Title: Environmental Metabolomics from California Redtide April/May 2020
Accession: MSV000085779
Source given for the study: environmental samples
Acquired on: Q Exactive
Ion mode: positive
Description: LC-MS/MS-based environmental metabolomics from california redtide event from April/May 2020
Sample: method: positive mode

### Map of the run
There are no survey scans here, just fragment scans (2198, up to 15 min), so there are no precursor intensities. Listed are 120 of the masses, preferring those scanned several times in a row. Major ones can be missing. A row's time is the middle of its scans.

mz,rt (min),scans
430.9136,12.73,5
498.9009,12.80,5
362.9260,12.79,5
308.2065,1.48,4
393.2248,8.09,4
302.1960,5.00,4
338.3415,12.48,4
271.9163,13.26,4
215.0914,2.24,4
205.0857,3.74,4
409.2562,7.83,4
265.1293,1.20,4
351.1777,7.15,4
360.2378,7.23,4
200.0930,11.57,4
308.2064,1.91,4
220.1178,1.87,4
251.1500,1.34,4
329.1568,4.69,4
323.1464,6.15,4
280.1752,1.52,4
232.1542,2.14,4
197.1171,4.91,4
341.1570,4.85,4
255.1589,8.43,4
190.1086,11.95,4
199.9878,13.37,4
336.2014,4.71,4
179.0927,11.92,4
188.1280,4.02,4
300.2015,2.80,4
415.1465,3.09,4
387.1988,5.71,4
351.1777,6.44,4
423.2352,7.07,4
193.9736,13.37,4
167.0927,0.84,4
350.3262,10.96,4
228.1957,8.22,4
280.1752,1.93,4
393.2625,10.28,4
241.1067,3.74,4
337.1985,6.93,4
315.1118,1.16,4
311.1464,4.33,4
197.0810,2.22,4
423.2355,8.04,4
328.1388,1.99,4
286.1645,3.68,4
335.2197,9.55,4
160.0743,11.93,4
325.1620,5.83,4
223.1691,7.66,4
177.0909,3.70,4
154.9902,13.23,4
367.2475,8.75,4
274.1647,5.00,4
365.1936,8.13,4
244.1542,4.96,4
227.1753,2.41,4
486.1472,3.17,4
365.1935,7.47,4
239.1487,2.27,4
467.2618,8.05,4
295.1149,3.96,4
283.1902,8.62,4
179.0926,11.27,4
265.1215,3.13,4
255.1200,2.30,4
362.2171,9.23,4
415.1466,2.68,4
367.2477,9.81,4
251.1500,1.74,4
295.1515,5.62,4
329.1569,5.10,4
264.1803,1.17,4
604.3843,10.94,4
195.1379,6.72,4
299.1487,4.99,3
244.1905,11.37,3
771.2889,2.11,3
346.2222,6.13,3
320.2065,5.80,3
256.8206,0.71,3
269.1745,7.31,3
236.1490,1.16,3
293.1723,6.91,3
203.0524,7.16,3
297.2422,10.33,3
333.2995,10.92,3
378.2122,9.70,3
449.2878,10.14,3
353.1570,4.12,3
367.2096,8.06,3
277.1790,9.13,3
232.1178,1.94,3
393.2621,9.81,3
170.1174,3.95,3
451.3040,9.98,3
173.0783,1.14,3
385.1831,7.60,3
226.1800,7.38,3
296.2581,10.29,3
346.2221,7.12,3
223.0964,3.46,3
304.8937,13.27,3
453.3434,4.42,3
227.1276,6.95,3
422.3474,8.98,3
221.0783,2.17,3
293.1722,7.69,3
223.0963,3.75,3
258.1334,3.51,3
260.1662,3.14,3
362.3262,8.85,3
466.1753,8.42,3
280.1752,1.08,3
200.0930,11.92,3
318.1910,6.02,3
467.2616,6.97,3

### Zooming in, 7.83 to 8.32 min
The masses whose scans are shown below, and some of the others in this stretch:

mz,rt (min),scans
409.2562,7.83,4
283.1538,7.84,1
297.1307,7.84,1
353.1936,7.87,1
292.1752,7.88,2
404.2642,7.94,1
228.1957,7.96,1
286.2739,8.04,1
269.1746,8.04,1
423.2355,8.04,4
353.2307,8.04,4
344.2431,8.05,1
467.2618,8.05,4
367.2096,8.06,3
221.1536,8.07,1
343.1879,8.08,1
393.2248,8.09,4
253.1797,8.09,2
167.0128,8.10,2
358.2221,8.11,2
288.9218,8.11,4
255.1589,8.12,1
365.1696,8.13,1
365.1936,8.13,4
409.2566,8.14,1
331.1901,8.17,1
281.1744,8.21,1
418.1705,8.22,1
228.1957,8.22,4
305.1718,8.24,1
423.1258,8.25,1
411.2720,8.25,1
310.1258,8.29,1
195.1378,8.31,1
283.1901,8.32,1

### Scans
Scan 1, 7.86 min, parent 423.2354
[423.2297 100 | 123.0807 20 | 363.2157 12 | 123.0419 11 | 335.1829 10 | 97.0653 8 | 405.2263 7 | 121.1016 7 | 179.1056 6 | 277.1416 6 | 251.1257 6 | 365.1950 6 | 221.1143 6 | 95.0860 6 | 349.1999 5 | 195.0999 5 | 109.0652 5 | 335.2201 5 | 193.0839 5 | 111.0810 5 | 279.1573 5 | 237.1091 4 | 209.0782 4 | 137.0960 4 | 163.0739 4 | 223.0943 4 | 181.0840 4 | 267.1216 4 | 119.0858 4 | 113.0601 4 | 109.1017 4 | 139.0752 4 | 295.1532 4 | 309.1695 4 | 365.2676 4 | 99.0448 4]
Neutral losses: H2O to 405.2263, C2H4O2 to 363.2157. Low-mass fragments fit 119.0858 C9H11+, 113.0601 C6H9O2+, 111.0810 C7H11O+, 109.1017 C8H13+, 109.0652 C7H9O+, 97.0653 C6H9O+, 95.0860 C7H11+. Formula candidates: C21H36NaO7+ 0.45.

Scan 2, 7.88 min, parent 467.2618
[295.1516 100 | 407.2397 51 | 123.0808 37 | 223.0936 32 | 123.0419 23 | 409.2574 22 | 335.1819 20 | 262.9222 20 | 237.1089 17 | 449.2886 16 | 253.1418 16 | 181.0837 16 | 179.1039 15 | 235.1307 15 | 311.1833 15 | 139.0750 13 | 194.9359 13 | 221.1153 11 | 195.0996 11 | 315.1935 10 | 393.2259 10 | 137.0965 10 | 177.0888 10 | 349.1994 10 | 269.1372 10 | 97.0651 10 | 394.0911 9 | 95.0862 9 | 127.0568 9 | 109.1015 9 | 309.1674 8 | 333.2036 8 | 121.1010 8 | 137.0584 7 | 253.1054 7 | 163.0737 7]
Tentative composition C23H40NaO8+.
Peaks:
- 95.0862 C7H11+
- 97.0651 C6H9O+
- 109.1015 C8H13+
- 123.0419 C5H8NaO2+
- 137.0584 C6H10NaO2+
- 139.0750 C8H11O2+
- 163.0737 C8H12NaO2+
- 177.0888 C9H14NaO2+
- 179.1039 C9H16NaO2+
- 181.0837 C8H14NaO3+
- 195.0996 C9H16NaO3+
- 221.1153 C11H18NaO3+
- 223.0936 C10H16NaO4+
- 235.1307 C12H20NaO3+
- 253.1054 C11H18NaO5+
- 253.1418 C12H22NaO4+
- 269.1372 C12H22NaO5+
- 295.1516 C14H24NaO5+
- 309.1674 C15H26NaO5+
- 311.1833 C15H28NaO5+
- 315.1935 C18H28NaO3+
- 333.2036 C18H30NaO4+
- 349.1994 C18H30NaO5+
- 393.2259 C20H34NaO6+
- 409.2574 C21H38NaO6+

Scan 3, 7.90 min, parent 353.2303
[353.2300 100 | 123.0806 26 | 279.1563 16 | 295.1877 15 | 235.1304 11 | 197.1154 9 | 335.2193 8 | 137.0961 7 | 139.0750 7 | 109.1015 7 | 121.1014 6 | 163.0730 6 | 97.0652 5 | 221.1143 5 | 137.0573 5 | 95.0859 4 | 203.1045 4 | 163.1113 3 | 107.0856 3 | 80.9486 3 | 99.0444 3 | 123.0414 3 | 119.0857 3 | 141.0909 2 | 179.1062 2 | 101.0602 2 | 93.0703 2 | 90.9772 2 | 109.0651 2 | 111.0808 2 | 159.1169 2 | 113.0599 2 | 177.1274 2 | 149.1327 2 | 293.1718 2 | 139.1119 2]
Low-mass fragments fit 159.1169 C12H15+, 149.1327 C11H17+, 141.0909 C8H13O2+, 139.1119 C9H15O+, 119.0857 C9H11+, 113.0599 C6H9O2+, 111.0808 C7H11O+, 109.1015 C8H13+, 109.0651 C7H9O+, 107.0856 C8H11+, 101.0602 C5H9O2+, 99.0444 C5H7O2+, 97.0652 C6H9O+, 95.0859 C7H11+, 93.0703 C7H9+.

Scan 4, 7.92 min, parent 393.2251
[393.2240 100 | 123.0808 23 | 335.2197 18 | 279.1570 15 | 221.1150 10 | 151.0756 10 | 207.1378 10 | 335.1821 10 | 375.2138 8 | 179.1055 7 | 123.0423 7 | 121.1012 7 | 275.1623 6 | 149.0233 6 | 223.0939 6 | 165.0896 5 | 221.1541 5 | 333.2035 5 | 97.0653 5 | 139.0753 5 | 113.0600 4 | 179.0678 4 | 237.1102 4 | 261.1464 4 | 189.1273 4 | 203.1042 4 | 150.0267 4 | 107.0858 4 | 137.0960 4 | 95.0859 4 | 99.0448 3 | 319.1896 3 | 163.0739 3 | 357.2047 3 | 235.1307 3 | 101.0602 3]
C20H34NaO6+; most likely C20H34O6 as [M+Na]+. No structure assigned.
Peaks:
- 95.0859 C7H11+
- 97.0653 C6H9O+
- 99.0448 C5H7O2+
- 101.0602 C5H9O2+
- 107.0858 C8H11+
- 113.0600 C6H9O2+
- 123.0423 C5H8NaO2+
- 139.0753 C8H11O2+
- 149.0233 C8H5O3+
- 151.0756 C9H11O2+
- 163.0739 C8H12NaO2+
- 165.0896 C8H14NaO2+
- 179.0678 C8H12NaO3+
- 179.1055 C9H16NaO2+
- 189.1273 C13H17O+
- 203.1042 C11H16NaO2+
- 207.1378 C13H19O2+
- 221.1150 C11H18NaO3+
- 221.1541 C14H21O2+
- 223.0939 C10H16NaO4+
- 235.1307 C12H20NaO3+
- 237.1102 C11H18NaO4+
- 261.1464 C14H22NaO3+
- 275.1623 C15H24NaO3+
- 279.1570 C14H24NaO4+
- 319.1896 C17H28NaO4+
- 333.2035 C18H30NaO4+
- 335.2197 C18H32NaO4+
- 393.2240 C20H34NaO6+ precursor

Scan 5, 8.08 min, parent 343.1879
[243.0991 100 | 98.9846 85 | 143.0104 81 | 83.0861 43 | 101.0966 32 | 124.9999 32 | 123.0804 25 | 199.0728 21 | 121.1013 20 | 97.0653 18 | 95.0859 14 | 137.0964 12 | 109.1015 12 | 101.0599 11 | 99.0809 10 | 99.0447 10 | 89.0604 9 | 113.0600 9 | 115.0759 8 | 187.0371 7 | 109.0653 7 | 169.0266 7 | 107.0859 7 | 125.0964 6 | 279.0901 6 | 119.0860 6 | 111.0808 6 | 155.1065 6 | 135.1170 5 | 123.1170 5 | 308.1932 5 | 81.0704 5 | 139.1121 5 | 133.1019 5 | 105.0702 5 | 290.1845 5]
Tentatively bis(2-butoxyethyl) 2-hydroxyethyl phosphate, CCCCOCCOP(=O)(OCCO)OCCOCCCC or a related isomer (C14H31O7P, [M+H]+). Class: Organic phosphoric acids and derivatives.
Peaks:
- 81.0704 C6H9+
- 83.0861 C6H11+
- 89.0604 C4H9O2+
- 95.0859 C7H11+
- 97.0653 C6H9O+
- 98.9846 H4O4P+
- 99.0447 C5H7O2+
- 99.0809 C6H11O+
- 101.0599 C5H9O2+
- 101.0966 C6H13O+
- 105.0702 C8H9+
- 107.0859 C8H11+
- 109.0653 C7H9O+
- 109.1015 C8H13+
- 111.0808 C7H11O+
- 113.0600 C6H9O2+
- 115.0759 C6H11O2+
- 119.0860 C9H11+
- 123.1170 C9H15+
- 124.9999 C2H6O4P+
- 125.0964 C8H13O+
- 133.1019 C10H13+
- 135.1170 C10H15+
- 139.1121 C9H15O+
- 143.0104 C2H8O5P+
- 155.1065 C9H15O2+
- 169.0266 C4H10O5P+
- 187.0371 C4H12O6P+
- 199.0728 C6H16O5P+
- 243.0991 C8H20O6P+
Possible structures for C14H31O7P [M+H]+ (probability):
- bis(2-butoxyethyl) 2-hydroxyethyl phosphate, CCCCOCCOP(=O)(OCCO)OCCOCCCC: 36%
- CCCCOCCOCCOP(=O)(O)OCCOCCCC (in silico): 5%
- something else: 59%

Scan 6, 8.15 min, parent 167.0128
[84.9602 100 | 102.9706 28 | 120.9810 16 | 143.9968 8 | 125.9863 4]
Likely inorganic or metal-containing ion.

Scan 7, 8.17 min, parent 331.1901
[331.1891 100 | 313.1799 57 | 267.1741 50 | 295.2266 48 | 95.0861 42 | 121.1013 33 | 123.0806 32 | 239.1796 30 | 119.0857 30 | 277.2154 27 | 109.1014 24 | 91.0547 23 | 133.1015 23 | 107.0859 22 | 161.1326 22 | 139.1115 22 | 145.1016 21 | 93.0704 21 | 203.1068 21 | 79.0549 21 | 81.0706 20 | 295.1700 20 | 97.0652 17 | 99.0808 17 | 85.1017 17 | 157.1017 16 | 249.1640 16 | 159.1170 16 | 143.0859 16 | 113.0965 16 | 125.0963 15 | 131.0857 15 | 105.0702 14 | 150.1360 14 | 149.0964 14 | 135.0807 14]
Neutral losses: H2O to 313.1799, 2 H2O to 295.1700, CH2O2 + H2O to 267.1741. Low-mass fragments fit 161.1326 C12H17+, 159.1170 C12H15+, 157.1017 C12H13+, 149.0964 C10H13O+, 145.1016 C11H13+, 143.0859 C11H11+, 135.0807 C9H11O+, 133.1015 C10H13+, 131.0857 C10H11+, 125.0963 C8H13O+, 119.0857 C9H11+, 113.0965 C7H13O+, 109.1014 C8H13+, 107.0859 C8H11+, 105.0702 C8H9+, 99.0808 C6H11O+, 97.0652 C6H9O+, 95.0861 C7H11+, 93.0704 C7H9+, 91.0547 C7H7+, 85.1017 C6H13+.

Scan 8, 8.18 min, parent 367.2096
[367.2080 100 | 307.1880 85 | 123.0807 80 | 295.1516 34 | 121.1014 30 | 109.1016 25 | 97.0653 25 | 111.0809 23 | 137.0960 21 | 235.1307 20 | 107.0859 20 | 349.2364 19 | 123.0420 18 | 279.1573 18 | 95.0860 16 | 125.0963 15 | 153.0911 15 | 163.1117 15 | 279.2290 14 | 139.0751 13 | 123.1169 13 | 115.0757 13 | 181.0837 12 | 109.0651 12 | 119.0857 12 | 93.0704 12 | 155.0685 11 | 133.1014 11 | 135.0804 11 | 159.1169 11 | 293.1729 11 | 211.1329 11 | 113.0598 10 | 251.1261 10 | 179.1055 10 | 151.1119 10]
Low-mass fragments fit 163.1117 C11H15O+, 159.1169 C12H15+, 151.1119 C10H15O+, 135.0804 C9H11O+, 133.1014 C10H13+, 125.0963 C8H13O+, 123.1169 C9H15+, 119.0857 C9H11+, 115.0757 C6H11O2+, 113.0598 C6H9O2+, 111.0809 C7H11O+, 109.1016 C8H13+, 109.0651 C7H9O+, 107.0859 C8H11+, 97.0653 C6H9O+, 95.0860 C7H11+, 93.0704 C7H9+.

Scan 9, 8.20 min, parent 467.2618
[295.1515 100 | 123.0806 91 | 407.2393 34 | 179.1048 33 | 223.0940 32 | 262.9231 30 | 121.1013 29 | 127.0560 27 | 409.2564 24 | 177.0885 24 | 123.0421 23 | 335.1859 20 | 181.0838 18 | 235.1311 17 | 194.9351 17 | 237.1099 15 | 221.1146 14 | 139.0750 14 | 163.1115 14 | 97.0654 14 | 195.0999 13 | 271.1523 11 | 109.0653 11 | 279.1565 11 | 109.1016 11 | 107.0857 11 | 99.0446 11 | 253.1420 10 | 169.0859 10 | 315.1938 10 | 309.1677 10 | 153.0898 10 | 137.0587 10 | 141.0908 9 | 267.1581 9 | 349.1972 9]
Tentative composition C23H40NaO8+.
Peaks:
- 97.0654 C6H9O+
- 99.0446 C5H7O2+
- 107.0857 C8H11+
- 109.0653 C7H9O+
- 109.1016 C8H13+
- 123.0421 C5H8NaO2+
- 139.0750 C8H11O2+
- 141.0908 C8H13O2+
- 153.0898 C7H14NaO2+
- 163.1115 C11H15O+
- 169.0859 C9H13O3+
- 177.0885 C9H14NaO2+
- 179.1048 C9H16NaO2+
- 181.0838 C8H14NaO3+
- 195.0999 C9H16NaO3+
- 221.1146 C11H18NaO3+
- 223.0940 C10H16NaO4+
- 235.1311 C12H20NaO3+
- 237.1099 C11H18NaO4+
- 253.1420 C12H22NaO4+
- 267.1581 C13H24NaO4+
- 271.1523 C12H24NaO5+
- 279.1565 C14H24NaO4+
- 295.1515 C14H24NaO5+
- 309.1677 C15H26NaO5+
- 315.1938 C18H28NaO3+
- 409.2564 C21H38NaO6+

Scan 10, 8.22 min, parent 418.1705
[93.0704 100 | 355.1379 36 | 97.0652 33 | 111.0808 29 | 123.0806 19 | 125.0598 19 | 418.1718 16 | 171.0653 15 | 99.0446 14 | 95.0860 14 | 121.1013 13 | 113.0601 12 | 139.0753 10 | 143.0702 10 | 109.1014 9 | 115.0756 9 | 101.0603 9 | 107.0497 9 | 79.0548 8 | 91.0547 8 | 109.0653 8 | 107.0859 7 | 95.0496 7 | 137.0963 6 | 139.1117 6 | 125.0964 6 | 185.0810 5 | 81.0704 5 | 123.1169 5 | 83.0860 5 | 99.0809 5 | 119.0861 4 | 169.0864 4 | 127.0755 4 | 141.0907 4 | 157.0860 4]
C18H28NO10+; most likely C18H24O10 as [M+NH4]+. No structure assigned.
Peaks:
- 79.0548 C6H7+
- 81.0704 C6H9+
- 83.0860 C6H11+
- 91.0547 C7H7+
- 93.0704 C7H9+
- 95.0496 C6H7O+
- 95.0860 C7H11+
- 97.0652 C6H9O+
- 99.0446 C5H7O2+
- 99.0809 C6H11O+
- 101.0603 C5H9O2+
- 107.0497 C7H7O+
- 107.0859 C8H11+
- 109.0653 C7H9O+
- 109.1014 C8H13+
- 111.0808 C7H11O+
- 113.0601 C6H9O2+
- 115.0756 C6H11O2+
- 119.0861 C9H11+
- 123.1169 C9H15+
- 125.0598 C7H9O2+
- 125.0964 C8H13O+
- 139.0753 C8H11O2+
- 139.1117 C9H15O+
- 143.0702 C7H11O3+
- 169.0864 C9H13O3+
- 171.0653 C8H11O4+
- 185.0810 C9H13O4+
- 418.1718 C18H28NO10+ precursor

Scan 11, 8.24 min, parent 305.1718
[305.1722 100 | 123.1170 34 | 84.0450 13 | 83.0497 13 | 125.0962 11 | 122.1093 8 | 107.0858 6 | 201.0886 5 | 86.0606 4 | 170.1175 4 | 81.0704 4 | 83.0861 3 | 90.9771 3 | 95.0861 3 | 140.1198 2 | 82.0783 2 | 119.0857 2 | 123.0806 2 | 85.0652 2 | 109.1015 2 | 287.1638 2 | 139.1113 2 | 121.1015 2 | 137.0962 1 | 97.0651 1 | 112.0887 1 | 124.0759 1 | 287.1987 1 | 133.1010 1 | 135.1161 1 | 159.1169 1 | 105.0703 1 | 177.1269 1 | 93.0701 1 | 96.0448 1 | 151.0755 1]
Tentative composition C16H26NaO4+. Another ion of the same compound would help confirm this.
Peaks:
- 81.0704 C6H9+
- 83.0497 C5H7O+
- 83.0861 C6H11+
- 85.0652 C5H9O+
- 95.0861 C7H11+
- 97.0651 C6H9O+
- 107.0858 C8H11+
- 109.1015 C8H13+
- 119.0857 C9H11+
- 123.1170 C9H15+
- 125.0962 C8H13O+
- 139.1113 C9H15O+
- 201.0886 C11H14NaO2+
- 305.1722 C16H26NaO4+ precursor

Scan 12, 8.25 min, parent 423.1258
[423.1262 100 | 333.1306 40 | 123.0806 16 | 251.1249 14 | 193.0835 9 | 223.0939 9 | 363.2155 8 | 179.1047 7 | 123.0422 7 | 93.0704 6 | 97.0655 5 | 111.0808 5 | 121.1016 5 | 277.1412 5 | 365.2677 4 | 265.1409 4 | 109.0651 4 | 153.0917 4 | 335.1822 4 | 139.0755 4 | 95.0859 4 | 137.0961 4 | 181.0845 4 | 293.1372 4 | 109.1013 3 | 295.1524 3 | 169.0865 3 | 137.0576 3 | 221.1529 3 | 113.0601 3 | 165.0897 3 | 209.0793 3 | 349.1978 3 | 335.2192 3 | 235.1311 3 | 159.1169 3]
Comes out with scan 10, and together they fit one molecule, C18H24O10, as [M+NH4]+ there and [M+Na]+ here. So this ion is probably C18H24NaO10+.
Peaks:
- 93.0704 C7H9+
- 95.0859 C7H11+
- 97.0655 C6H9O+
- 109.0651 C7H9O+
- 109.1013 C8H13+
- 111.0808 C7H11O+
- 113.0601 C6H9O2+
- 123.0422 C5H8NaO2+
- 137.0576 C6H10NaO2+
- 139.0755 C8H11O2+
- 153.0917 C9H13O2+
- 159.1169 C12H15+
- 165.0897 C8H14NaO2+
- 169.0865 C9H13O3+
- 179.1047 C9H16NaO2+
- 181.0845 C8H14NaO3+
- 193.0835 C9H14NaO3+
- 209.0793 C9H14NaO4+
- 223.0939 C10H16NaO4+
- 235.1311 C12H20NaO3+
- 277.1412 C14H22NaO4+
- 293.1372 C14H22NaO5+
- 333.1306 C16H22NaO6+
- 423.1262 C18H24NaO10+ precursor

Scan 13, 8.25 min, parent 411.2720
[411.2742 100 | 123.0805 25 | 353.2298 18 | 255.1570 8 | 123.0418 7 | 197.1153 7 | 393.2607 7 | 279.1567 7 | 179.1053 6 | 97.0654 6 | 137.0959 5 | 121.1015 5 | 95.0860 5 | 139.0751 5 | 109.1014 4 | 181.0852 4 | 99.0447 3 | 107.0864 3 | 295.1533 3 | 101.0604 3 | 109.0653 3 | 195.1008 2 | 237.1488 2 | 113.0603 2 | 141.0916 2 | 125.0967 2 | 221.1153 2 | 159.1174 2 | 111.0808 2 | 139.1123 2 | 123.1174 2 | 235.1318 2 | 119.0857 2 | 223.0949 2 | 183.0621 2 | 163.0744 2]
Tentative composition C23H39O6+.
Peaks:
- 95.0860 C7H11+
- 97.0654 C6H9O+
- 99.0447 C5H7O2+
- 101.0604 C5H9O2+
- 107.0864 C8H11+
- 109.0653 C7H9O+
- 109.1014 C8H13+
- 111.0808 C7H11O+
- 113.0603 C6H9O2+
- 119.0857 C9H11+
- 123.1174 C9H15+
- 125.0967 C8H13O+
- 139.0751 C8H11O2+
- 139.1123 C9H15O+
- 141.0916 C8H13O2+
- 159.1174 C12H15+
- 237.1488 C14H21O3+
- 411.2742 C23H39O6+ precursor

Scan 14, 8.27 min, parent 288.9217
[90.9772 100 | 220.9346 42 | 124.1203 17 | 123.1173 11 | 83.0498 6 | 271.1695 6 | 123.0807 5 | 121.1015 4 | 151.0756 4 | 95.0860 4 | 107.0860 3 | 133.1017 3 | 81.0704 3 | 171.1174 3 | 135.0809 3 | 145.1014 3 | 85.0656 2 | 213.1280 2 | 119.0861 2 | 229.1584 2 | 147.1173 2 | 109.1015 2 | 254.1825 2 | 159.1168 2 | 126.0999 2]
Low-mass fragments fit 83.0498 C5H7O+.

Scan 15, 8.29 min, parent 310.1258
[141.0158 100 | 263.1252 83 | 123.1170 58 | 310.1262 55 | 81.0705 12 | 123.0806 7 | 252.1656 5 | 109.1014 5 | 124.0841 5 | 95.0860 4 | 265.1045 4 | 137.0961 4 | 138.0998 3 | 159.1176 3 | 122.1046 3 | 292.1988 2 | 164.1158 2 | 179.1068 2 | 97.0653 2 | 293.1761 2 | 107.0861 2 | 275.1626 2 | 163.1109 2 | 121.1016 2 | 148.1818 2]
Tentative composition C13H21NNaO6+.
Peaks:
- 81.0705 C6H9+
- 95.0860 C7H11+
- 109.1014 C8H13+
- 123.1170 C9H15+
- 141.0158 C4H6NaO4+
- 265.1045 C12H18NaO5+
- 310.1262 C13H21NNaO6+ precursor

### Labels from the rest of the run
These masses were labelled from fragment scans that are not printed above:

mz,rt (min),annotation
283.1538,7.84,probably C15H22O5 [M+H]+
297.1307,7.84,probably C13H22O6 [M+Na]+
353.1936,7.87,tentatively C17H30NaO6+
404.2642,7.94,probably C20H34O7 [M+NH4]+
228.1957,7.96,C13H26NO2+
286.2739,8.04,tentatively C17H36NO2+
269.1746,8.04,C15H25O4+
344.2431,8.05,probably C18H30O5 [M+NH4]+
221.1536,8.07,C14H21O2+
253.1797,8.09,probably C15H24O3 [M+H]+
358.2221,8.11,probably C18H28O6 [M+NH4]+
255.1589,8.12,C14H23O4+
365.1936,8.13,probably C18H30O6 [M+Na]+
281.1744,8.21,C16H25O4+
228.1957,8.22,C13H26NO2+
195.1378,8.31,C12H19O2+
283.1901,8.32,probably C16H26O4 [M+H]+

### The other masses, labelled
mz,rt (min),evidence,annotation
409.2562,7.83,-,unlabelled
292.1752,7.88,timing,probably [M+NH4]+ of the molecule that gives 297.1307 (C13H22O6)
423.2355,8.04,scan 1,unlabelled
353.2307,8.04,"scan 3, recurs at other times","unlabelled (perhaps background, or a peak's tail)"
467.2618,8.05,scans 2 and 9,tentatively C23H40NaO8+
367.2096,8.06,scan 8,unlabelled
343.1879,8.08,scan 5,"tentatively bis(2-butoxyethyl) 2-hydroxyethyl phosphate or an isomer, C14H31O7P [M+H]+, usually a lab contaminant"
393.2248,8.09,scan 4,probably C20H34O6 [M+Na]+
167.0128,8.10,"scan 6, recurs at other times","probably an inorganic or metal-containing ion (perhaps background, or a peak's tail)"
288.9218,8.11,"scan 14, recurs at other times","unlabelled (perhaps background, or a peak's tail)"
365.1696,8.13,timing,"probably [M+Na]+ of the molecule that gives 343.1879 (tentatively bis(2-butoxyethyl) 2-hydroxyethyl phosphate or an isomer), usually a lab contaminant"
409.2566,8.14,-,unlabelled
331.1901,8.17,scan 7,unlabelled
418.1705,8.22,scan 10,probably C18H24O10 [M+NH4]+
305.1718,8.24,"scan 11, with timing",probably [M+Na]+ of the molecule that gives 283.1901 (C16H26O4)
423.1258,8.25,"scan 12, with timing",probably [M+Na]+ of the molecule that gives 418.1705 (C18H24O10)
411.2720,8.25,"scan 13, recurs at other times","tentatively C23H39O6+ (perhaps background, or a peak's tail)"
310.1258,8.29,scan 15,tentatively C13H21NNaO6+

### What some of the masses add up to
- At 7.84 min, 2 masses probably come from one molecule, C13H22O6: 297.1307 [M+Na]+ and 292.1752 [M+NH4]+.
- At 8.08 min, 2 masses probably come from one molecule, tentatively bis(2-butoxyethyl) 2-hydroxyethyl phosphate or an isomer (C14H31O7P), usually a lab contaminant: 343.1879 [M+H]+ and 365.1696 [M+Na]+.
- At 8.22 min, 2 masses probably come from one molecule, C18H24O10: 418.1705 [M+NH4]+ and 423.1258 [M+Na]+.
- At 8.32 min, 2 masses probably come from one molecule, C16H26O4: 283.1901 [M+H]+ and 305.1718 [M+Na]+.